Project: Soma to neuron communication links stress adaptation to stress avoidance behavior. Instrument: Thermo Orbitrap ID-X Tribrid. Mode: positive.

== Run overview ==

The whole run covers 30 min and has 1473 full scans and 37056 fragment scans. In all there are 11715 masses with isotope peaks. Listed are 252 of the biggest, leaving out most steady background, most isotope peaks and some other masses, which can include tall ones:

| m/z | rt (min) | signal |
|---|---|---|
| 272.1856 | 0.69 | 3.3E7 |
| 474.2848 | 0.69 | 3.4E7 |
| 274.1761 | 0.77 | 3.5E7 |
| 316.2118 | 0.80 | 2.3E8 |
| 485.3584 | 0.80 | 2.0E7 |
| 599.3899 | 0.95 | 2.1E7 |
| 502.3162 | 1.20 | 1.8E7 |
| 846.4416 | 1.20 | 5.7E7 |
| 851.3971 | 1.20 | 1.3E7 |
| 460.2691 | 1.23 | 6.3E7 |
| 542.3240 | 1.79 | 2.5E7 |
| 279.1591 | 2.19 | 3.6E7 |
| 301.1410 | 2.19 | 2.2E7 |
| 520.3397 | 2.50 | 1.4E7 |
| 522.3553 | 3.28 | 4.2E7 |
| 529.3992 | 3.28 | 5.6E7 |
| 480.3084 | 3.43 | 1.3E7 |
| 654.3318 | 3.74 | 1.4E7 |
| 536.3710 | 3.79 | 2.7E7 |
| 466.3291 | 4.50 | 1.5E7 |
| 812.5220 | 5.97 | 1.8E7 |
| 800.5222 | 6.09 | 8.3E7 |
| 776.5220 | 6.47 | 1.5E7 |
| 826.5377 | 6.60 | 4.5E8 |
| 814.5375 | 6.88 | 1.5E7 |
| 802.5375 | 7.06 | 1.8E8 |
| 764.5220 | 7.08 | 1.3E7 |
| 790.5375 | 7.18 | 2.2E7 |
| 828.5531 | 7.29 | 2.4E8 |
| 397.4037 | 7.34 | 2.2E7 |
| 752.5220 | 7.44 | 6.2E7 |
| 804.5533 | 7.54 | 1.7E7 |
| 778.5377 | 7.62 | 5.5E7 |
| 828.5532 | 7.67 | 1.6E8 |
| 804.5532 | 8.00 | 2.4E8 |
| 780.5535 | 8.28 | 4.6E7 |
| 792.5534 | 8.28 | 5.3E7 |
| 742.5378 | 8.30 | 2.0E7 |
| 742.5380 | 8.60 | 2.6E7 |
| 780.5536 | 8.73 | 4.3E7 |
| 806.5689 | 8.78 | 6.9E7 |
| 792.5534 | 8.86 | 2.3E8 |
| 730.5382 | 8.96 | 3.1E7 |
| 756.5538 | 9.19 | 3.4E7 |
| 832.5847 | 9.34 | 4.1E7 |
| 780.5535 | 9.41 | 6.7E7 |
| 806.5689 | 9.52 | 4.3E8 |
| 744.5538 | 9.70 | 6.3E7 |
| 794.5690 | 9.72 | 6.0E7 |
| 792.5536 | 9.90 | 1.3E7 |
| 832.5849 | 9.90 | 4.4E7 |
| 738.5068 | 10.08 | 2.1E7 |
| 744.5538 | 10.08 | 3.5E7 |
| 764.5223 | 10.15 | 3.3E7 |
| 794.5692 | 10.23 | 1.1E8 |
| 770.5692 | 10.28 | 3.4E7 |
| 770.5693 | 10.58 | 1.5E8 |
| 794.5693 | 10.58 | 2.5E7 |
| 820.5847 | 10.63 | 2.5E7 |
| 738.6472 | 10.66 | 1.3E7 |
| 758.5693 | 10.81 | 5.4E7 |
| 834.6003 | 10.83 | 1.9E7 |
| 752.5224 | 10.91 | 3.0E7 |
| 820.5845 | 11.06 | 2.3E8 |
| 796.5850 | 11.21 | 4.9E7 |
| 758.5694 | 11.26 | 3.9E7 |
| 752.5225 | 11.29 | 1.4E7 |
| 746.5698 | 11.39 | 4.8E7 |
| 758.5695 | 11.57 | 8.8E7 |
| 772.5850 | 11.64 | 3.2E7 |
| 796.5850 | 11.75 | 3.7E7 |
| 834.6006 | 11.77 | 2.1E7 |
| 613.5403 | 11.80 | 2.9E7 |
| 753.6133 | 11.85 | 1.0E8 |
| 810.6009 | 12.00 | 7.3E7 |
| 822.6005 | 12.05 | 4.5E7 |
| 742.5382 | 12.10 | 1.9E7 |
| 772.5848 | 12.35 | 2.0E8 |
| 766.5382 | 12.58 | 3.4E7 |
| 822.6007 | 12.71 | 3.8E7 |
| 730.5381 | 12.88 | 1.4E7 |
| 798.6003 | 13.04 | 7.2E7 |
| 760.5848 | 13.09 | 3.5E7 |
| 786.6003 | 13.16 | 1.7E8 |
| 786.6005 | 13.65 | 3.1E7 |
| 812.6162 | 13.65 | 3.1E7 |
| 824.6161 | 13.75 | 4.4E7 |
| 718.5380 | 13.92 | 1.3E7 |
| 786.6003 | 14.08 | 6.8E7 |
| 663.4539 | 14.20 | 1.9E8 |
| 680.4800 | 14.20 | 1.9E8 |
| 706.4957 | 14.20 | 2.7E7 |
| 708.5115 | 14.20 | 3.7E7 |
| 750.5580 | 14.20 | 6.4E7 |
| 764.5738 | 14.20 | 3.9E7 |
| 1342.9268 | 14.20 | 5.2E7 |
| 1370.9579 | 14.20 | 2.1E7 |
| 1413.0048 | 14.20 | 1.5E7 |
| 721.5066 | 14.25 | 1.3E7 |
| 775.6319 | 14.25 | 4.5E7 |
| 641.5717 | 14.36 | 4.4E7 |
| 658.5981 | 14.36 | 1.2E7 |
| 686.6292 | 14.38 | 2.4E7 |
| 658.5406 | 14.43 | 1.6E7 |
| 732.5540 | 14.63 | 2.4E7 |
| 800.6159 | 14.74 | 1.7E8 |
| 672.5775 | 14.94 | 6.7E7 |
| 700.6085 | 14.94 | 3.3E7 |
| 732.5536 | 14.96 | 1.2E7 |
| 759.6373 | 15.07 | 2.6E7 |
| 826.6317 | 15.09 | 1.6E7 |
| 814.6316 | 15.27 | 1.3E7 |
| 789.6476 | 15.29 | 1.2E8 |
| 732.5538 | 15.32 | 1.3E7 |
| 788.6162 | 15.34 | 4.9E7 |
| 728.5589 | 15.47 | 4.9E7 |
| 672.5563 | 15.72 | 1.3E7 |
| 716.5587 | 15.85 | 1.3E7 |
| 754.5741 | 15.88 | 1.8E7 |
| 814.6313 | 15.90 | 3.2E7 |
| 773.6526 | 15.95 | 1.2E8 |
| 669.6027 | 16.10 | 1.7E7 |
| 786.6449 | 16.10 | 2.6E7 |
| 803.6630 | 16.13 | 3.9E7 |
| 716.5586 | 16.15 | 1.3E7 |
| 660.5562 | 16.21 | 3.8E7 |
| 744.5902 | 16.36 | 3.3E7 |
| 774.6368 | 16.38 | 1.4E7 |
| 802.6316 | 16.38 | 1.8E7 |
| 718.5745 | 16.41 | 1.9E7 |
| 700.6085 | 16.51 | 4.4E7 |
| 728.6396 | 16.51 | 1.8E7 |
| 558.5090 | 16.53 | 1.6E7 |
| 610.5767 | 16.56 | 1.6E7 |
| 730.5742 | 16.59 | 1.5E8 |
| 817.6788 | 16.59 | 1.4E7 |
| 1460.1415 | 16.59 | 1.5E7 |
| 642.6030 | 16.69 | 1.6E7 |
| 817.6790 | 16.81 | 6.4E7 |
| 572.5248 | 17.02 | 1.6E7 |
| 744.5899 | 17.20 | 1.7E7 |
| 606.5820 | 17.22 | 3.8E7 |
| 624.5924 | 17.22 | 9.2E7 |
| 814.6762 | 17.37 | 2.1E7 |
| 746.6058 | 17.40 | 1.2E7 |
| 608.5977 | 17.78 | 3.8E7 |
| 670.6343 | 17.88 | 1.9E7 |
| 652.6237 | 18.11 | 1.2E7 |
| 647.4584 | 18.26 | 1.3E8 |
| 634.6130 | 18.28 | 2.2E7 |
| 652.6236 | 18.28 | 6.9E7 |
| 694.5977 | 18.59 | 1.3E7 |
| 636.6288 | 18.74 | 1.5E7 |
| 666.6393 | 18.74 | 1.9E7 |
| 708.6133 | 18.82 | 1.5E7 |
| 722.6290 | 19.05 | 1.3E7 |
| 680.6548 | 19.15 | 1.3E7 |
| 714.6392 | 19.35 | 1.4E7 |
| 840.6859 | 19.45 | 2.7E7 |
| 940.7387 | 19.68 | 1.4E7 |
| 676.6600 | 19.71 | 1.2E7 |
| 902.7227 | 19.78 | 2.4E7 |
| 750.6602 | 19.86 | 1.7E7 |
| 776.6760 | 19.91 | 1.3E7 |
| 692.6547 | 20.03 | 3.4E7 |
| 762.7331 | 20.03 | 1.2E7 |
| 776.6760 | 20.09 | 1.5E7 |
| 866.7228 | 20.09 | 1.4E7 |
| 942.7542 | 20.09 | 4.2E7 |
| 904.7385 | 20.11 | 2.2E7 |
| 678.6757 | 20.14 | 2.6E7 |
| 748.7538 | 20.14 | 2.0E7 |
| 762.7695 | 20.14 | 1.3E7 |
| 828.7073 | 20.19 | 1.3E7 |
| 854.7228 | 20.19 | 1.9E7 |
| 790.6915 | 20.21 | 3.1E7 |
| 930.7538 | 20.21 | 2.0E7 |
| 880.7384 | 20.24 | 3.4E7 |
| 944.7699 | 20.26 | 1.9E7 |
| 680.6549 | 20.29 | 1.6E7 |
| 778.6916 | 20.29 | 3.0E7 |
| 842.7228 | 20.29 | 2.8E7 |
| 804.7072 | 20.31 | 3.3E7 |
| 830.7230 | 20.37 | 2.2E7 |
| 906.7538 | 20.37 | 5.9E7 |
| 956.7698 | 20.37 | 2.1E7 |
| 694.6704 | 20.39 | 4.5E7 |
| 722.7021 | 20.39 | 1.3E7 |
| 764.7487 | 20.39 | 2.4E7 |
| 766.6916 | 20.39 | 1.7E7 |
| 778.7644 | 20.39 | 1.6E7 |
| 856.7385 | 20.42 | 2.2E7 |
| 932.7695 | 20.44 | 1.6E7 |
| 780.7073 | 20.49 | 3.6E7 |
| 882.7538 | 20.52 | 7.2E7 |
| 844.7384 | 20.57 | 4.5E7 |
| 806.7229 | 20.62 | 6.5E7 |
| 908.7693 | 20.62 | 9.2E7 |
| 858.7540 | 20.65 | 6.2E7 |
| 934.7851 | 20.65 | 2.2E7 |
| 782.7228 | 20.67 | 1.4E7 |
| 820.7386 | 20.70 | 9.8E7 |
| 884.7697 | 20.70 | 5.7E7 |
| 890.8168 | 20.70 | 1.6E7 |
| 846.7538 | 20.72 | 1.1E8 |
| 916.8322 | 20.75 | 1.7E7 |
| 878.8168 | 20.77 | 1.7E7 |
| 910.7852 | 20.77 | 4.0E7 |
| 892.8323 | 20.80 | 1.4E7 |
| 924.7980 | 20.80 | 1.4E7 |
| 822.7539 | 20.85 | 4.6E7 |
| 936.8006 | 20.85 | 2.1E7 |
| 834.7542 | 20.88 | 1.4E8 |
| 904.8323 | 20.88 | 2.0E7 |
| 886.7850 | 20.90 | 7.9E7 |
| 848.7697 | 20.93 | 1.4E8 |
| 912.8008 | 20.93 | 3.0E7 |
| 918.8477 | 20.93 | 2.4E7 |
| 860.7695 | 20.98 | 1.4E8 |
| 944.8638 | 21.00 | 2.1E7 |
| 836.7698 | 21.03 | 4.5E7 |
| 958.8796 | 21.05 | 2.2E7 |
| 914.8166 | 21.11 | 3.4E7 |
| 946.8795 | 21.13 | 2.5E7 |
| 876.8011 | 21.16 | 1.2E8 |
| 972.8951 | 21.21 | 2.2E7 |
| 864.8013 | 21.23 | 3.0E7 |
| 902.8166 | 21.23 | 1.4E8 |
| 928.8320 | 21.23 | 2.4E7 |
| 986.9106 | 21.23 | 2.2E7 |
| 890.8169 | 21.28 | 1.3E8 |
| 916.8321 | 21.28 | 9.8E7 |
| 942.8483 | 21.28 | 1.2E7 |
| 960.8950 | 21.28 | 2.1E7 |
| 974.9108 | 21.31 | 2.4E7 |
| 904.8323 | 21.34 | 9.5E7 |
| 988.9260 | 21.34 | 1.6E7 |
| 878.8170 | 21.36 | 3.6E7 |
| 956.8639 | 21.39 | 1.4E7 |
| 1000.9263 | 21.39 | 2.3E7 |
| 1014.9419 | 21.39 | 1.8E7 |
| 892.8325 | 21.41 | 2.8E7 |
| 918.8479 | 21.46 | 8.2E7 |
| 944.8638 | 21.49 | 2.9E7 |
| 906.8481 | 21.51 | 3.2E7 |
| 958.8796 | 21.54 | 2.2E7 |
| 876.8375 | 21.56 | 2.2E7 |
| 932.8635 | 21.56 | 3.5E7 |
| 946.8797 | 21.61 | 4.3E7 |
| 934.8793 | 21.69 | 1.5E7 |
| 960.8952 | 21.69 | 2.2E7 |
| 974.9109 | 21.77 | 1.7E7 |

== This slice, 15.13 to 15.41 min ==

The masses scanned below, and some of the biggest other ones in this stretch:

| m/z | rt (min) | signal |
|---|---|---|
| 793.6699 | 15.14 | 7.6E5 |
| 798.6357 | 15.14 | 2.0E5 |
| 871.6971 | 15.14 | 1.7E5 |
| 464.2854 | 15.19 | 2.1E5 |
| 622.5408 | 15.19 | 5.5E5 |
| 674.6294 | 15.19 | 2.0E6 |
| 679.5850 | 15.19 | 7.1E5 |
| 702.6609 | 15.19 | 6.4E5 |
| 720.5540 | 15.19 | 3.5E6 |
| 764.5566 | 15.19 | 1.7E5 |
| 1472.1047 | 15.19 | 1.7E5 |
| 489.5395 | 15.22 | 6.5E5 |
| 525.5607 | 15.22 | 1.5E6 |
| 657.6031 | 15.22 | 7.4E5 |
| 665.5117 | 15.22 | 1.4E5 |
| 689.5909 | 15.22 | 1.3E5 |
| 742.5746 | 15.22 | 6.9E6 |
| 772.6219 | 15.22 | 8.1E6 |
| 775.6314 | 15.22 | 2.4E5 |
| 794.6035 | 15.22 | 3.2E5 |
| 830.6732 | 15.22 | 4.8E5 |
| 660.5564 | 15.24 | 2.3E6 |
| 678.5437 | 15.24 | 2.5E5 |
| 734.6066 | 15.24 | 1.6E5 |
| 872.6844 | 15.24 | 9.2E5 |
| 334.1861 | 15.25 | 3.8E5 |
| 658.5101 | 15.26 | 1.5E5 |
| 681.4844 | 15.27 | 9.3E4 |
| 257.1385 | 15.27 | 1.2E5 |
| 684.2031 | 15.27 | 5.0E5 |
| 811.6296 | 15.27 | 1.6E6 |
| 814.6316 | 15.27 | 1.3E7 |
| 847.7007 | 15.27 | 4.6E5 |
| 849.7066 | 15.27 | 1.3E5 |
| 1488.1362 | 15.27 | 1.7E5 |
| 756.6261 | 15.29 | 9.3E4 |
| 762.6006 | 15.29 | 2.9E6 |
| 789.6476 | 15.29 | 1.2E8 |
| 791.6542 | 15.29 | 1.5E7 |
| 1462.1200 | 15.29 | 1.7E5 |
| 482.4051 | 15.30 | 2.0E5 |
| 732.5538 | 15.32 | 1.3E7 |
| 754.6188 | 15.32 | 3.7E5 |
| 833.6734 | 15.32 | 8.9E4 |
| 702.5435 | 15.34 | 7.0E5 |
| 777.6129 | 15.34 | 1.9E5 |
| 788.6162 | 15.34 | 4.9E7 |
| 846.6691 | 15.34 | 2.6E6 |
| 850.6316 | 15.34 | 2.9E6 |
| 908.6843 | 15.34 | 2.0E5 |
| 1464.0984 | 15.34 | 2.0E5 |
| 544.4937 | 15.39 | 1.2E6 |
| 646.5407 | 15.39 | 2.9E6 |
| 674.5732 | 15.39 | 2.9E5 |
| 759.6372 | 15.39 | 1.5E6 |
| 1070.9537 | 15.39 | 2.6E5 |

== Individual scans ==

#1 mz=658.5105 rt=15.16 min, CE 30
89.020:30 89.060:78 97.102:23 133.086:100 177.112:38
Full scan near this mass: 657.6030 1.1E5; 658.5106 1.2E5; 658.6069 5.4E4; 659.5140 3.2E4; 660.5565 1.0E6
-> Ion C33H72NO11+, likely [M+NH4]+ of C33H68O11; structure open. Estimated probability 0.74. Likely class: Organooxygen compounds.
Candidates for C33H68O11 [M+NH4]+, with the chance of each:
  C13-Alcohol-10-ethoxylate, CCCCCCCCCCCCCOCCOCCOCCOCCOCCOCCOCCOCCOCCOCCO 0.34
  not listed 0.66
Peak assignments:
  m/z 89.060 C4H9O2+
  m/z 97.102 C7H13+
  m/z 133.086 C6H13O3+
  m/z 177.112 C8H17O4+

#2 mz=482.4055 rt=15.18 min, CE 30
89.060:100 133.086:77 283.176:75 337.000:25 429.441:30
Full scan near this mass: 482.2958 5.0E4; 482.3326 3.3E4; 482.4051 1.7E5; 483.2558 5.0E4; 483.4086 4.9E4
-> Ion C25H56NO7+, likely [M+NH4]+ of C25H52O7; structure open. Estimated probability 0.92. Likely class: Organooxygen compounds. A better scan would help confirm this.

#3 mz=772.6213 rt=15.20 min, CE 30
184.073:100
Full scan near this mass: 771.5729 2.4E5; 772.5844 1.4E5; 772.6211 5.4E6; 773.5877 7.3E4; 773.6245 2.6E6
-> ether phosphatidylcholine; PC O-36:2; C44H86NO7P; [M+H]+.
Peak assignments:
  m/z 184.073 C5H15NO4P+

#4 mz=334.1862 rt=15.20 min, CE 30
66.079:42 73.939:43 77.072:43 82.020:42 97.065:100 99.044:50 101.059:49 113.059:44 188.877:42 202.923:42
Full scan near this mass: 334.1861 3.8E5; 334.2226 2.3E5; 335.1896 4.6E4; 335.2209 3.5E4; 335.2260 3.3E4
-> Tentative composition C15H28NO7+. A better scan would help confirm this. Much of the strong signal is not assigned to this ion.

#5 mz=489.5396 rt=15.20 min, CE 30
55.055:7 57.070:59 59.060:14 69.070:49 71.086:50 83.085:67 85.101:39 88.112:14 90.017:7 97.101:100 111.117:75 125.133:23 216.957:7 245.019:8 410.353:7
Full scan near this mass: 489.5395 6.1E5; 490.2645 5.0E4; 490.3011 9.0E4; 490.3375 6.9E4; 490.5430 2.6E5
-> Precursor ion composition C35H69+; no structure assigned.
Peak assignments:
  m/z 55.055 C4H7+
  m/z 57.070 C4H9+
  m/z 69.070 C5H9+
  m/z 71.086 C5H11+
  m/z 83.085 C6H11+
  m/z 85.101 C6H13+
  m/z 97.101 C7H13+
  m/z 111.117 C8H15+
  m/z 125.133 C9H17+

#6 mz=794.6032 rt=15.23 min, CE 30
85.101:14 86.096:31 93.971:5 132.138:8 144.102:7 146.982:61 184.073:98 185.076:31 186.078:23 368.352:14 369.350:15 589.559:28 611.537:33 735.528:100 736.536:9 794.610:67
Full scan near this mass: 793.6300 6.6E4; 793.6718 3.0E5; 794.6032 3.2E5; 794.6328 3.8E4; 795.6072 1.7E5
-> Neutral losses: C3H9N to 735.528. Small ions: 132.138 C7H18NO+, 86.096 C5H12N+, 85.101 C6H13+. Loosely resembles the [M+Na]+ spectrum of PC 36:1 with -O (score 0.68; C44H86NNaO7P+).

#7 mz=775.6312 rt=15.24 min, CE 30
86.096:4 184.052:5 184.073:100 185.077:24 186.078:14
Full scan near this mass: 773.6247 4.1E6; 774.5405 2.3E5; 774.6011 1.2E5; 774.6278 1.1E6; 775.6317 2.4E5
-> Probably SM 38:1;O3, C43H88N2O7P, as [M]+. Estimated probability 0.83.
Peak assignments:
  m/z 86.096 C5H12N+
  m/z 184.073 C5H15NO4P+

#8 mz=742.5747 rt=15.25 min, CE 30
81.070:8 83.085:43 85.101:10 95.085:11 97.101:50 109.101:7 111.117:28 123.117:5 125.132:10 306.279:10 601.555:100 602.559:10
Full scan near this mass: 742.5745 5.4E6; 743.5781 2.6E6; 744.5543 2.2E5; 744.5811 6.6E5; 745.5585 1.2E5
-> Tentative composition C42H81NO7P+.
Peak assignments:
  m/z 81.070 C6H9+
  m/z 83.085 C6H11+
  m/z 85.101 C6H13+
  m/z 95.085 C7H11+
  m/z 97.101 C7H13+
  m/z 109.101 C8H13+
  m/z 111.117 C8H15+
  m/z 123.117 C9H15+
  m/z 125.132 C9H17+
  m/z 306.279 C20H36NO+
  m/z 601.555 C40H73O3+

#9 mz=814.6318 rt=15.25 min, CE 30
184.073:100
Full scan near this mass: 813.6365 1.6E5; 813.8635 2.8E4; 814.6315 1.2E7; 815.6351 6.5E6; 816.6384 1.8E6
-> Ion C46H89NO8P+, likely [M+H]+ of C46H88NO8P; structure open. Estimated probability 1.00. Likely class: Glycerophospholipids.
Peak assignments:
  m/z 184.073 C5H15NO4P+

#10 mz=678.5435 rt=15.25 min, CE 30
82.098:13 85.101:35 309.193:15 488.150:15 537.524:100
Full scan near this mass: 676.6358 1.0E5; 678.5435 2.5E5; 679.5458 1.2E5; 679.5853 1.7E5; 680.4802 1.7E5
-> Probably PE O-32:0, C37H76NO7P, as [M+H]+. Estimated probability 0.72.
Peak assignments:
  m/z 85.101 C6H13+
  m/z 309.193 C17H27NO4+•
  m/z 537.524 C35H69O3+

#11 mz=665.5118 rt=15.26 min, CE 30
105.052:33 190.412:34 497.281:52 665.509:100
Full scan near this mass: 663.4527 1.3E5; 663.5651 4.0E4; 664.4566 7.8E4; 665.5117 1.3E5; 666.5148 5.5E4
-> The ion is C41H70NaO5+. Another ion of the same compound would help confirm this.

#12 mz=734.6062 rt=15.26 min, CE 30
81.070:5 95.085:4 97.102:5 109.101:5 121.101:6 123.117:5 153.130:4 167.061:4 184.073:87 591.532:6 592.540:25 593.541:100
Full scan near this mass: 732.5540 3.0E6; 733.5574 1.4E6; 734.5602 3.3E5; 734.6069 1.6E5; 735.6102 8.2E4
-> A weak lead: PE O-36:0, C41H84NO7P, [M+H]+. Estimated probability 0.68. The spectrum may be mixed.
Peak assignments:
  m/z 81.070 C6H9+
  m/z 95.085 C7H11+
  m/z 97.102 C7H13+
  m/z 109.101 C8H13+
  m/z 121.101 C9H13+
  m/z 123.117 C9H15+
  m/z 184.073 C5H15NO4P+
  m/z 591.532 C38H71O4+

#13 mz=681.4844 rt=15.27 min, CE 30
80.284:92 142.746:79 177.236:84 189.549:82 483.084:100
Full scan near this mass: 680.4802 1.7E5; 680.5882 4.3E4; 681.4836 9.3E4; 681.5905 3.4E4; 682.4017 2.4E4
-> The ion is C41H70KO5+. Another ion of the same compound would help confirm this. Much of the strong signal is not assigned to this ion.

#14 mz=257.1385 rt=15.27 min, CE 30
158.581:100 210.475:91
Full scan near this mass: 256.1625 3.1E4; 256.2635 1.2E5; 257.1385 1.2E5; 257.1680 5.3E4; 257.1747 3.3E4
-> Tentative composition C13H21O5+. Another ion of the same compound would help confirm this.

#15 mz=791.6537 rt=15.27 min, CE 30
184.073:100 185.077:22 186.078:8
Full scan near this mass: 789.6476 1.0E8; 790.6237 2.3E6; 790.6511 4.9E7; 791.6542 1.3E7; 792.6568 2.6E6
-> A weak lead: PC O-36:2, C44H86NO7P, [M+NH4]+. The selected precursor is its M+2 isotope peak. Estimated probability 0.62.

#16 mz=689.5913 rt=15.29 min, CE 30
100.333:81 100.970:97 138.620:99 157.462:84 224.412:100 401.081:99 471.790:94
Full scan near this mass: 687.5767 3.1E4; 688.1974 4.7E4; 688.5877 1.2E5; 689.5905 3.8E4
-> Tentative composition C43H78NO5+. The selected precursor is its M+1 isotope peak.

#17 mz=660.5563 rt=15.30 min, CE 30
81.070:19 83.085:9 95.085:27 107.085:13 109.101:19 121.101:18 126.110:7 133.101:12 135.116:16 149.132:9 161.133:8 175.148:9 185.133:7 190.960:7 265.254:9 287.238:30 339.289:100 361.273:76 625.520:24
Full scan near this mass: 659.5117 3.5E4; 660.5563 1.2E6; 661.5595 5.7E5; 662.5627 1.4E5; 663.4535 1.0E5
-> The fragments point to diacylglycerol: DG 18:1_20:4, C41H70O5, [M+NH4]+. Double-bond positions are not determined.
Peak assignments:
  m/z 81.070 C6H9+
  m/z 83.085 C6H11+
  m/z 95.085 C7H11+
  m/z 107.085 C8H11+
  m/z 109.101 C8H13+
  m/z 121.101 C9H13+
  m/z 133.101 C10H13+
  m/z 135.116 C10H15+
  m/z 149.132 C11H17+
  m/z 161.133 C12H17+
  m/z 175.148 C13H19+
  m/z 185.133 C14H17+
  m/z 339.289 C21H39O3+
  m/z 361.273 C23H37O3+

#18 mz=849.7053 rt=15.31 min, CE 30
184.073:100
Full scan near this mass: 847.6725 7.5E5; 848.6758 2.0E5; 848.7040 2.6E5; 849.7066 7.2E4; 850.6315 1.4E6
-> The ion is C47H98N2O8P+. Estimated probability 0.98.
Peak assignments:
  m/z 184.073 C5H15NO4P+

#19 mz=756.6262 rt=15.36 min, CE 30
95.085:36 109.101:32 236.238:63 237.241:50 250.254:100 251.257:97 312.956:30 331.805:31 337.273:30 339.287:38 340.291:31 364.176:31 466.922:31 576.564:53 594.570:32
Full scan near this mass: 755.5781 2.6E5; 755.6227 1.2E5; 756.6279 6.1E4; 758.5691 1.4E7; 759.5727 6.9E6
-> Tentative composition C44H84NO8+. The selected precursor is its M+2 isotope peak.

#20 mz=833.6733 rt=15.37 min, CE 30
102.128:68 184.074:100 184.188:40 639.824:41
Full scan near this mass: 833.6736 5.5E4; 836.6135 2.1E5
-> Ion C46H94N2O8P+, likely [M+NH4]+ of C46H90NO8P; structure open. Estimated probability 0.71.
Peak assignments:
  m/z 102.128 C6H16N+

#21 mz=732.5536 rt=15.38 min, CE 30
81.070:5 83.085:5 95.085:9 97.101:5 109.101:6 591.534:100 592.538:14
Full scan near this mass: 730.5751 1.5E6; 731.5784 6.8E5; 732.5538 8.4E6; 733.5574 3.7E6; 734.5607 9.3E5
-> [M+H]+ of PE 35:1, C40H78NO8P (rule-based lipid annotation).
Peak assignments:
  m/z 81.070 C6H9+
  m/z 83.085 C6H11+
  m/z 95.085 C7H11+
  m/z 97.101 C7H13+
  m/z 109.101 C8H13+
  m/z 591.534 C38H71O4+

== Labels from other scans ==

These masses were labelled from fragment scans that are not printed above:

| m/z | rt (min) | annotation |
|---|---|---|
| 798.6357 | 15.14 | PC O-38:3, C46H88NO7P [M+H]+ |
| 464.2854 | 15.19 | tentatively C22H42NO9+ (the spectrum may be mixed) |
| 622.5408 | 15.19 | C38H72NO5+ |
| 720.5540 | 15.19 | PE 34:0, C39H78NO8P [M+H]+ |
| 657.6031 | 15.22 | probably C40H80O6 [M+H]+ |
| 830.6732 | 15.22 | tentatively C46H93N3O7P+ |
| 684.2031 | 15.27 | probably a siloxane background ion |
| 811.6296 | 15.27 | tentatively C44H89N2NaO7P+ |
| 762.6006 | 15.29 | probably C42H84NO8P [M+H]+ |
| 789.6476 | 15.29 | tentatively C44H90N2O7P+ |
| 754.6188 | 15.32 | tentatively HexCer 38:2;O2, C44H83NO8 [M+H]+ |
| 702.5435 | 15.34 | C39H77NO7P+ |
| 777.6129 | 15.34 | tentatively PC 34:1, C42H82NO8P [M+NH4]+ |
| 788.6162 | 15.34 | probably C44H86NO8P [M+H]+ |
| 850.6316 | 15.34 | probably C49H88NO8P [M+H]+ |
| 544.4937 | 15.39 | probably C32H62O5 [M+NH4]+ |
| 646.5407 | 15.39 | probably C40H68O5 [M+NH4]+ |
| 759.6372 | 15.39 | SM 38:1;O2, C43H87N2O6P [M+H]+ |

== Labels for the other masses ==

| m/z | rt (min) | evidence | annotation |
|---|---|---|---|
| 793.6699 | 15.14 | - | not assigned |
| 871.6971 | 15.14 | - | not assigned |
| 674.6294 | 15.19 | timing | probably [M+NH4]+ of the molecule that gives 657.6031 (C40H80O6) |
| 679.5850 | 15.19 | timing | probably [M+Na]+ of the molecule that gives 657.6031 (C40H80O6) |
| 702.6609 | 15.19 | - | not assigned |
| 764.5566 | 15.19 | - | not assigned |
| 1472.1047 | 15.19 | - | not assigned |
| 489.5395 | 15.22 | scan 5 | C35H69+ |
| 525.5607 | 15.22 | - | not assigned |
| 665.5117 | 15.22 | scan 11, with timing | probably [M+Na]+ of the molecule that gives 660.5564 (DG 18:1_20:4) |
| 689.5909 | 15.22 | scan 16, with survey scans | probably an isotope peak of 688.5874 |
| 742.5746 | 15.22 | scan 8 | tentatively C42H81NO7P+ |
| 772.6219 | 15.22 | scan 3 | PC O-36:2, C44H86NO7P [M+H]+ |
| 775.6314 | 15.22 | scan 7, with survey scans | probably an isotope peak of 772.6219, and not the ion that its scan alone suggests |
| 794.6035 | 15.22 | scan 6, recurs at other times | not assigned (perhaps background, or a peak's tail) |
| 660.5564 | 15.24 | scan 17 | DG 18:1_20:4, C41H70O5 [M+NH4]+ |
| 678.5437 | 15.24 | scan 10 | likely PE O-32:0, C37H76NO7P [M+H]+ |
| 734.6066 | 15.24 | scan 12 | tentatively PE O-36:0, C41H84NO7P [M+H]+ (the spectrum may be mixed) |
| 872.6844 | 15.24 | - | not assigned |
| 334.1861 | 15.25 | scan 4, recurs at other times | tentatively C15H28NO7+ (the spectrum may be mixed) (perhaps background, or a peak's tail) |
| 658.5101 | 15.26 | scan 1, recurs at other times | probably C33H68O11 [M+NH4]+ (perhaps background, or a peak's tail) |
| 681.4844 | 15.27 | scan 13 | probably C41H70KO5+ (the spectrum may be mixed) |
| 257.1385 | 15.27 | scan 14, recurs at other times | tentatively C13H21O5+ (perhaps background, or a peak's tail) |
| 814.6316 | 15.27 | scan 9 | probably C46H88NO8P [M+H]+ |
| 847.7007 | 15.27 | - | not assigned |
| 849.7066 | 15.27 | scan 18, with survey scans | probably an isotope peak of 847.7007, and not the ion that its scan alone suggests |
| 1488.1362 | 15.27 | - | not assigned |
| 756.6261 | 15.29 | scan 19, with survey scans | probably an isotope peak of 754.6188 |
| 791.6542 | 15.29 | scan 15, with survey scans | probably an isotope peak of 789.6476 |
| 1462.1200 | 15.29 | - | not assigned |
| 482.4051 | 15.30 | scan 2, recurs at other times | probably C25H52O7 [M+NH4]+ (perhaps background, or a peak's tail) |
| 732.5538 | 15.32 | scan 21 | PE 35:1, C40H78NO8P [M+H]+ |
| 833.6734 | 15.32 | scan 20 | probably C46H90NO8P [M+NH4]+ |
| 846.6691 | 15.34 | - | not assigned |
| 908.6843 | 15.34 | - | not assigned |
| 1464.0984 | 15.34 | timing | probably [2M+H]+ of the molecule that gives 732.5538 (PE 35:1) |
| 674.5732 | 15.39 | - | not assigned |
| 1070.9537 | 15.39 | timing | probably [2M+NH4]+ of the molecule that gives 544.4937 (C32H62O5) |

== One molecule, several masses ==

- At 15.22 min, 3 masses probably come from one molecule, C40H80O6: 657.6031 [M+H]+, 679.5850 [M+Na]+ and 674.6294 [M+NH4]+.
- At 15.24 min, 2 masses probably come from one molecule, DG 18:1_20:4 (C41H70O5): 660.5564 [M+NH4]+ and 665.5117 [M+Na]+.
- At 15.32 min, 2 masses probably come from one molecule, PE 35:1 (C40H78NO8P): 732.5538 [M+H]+ and 1464.0984 [2M+H]+.
- At 15.39 min, 2 masses probably come from one molecule, C32H62O5: 544.4937 [M+NH4]+ and 1070.9537 [2M+NH4]+.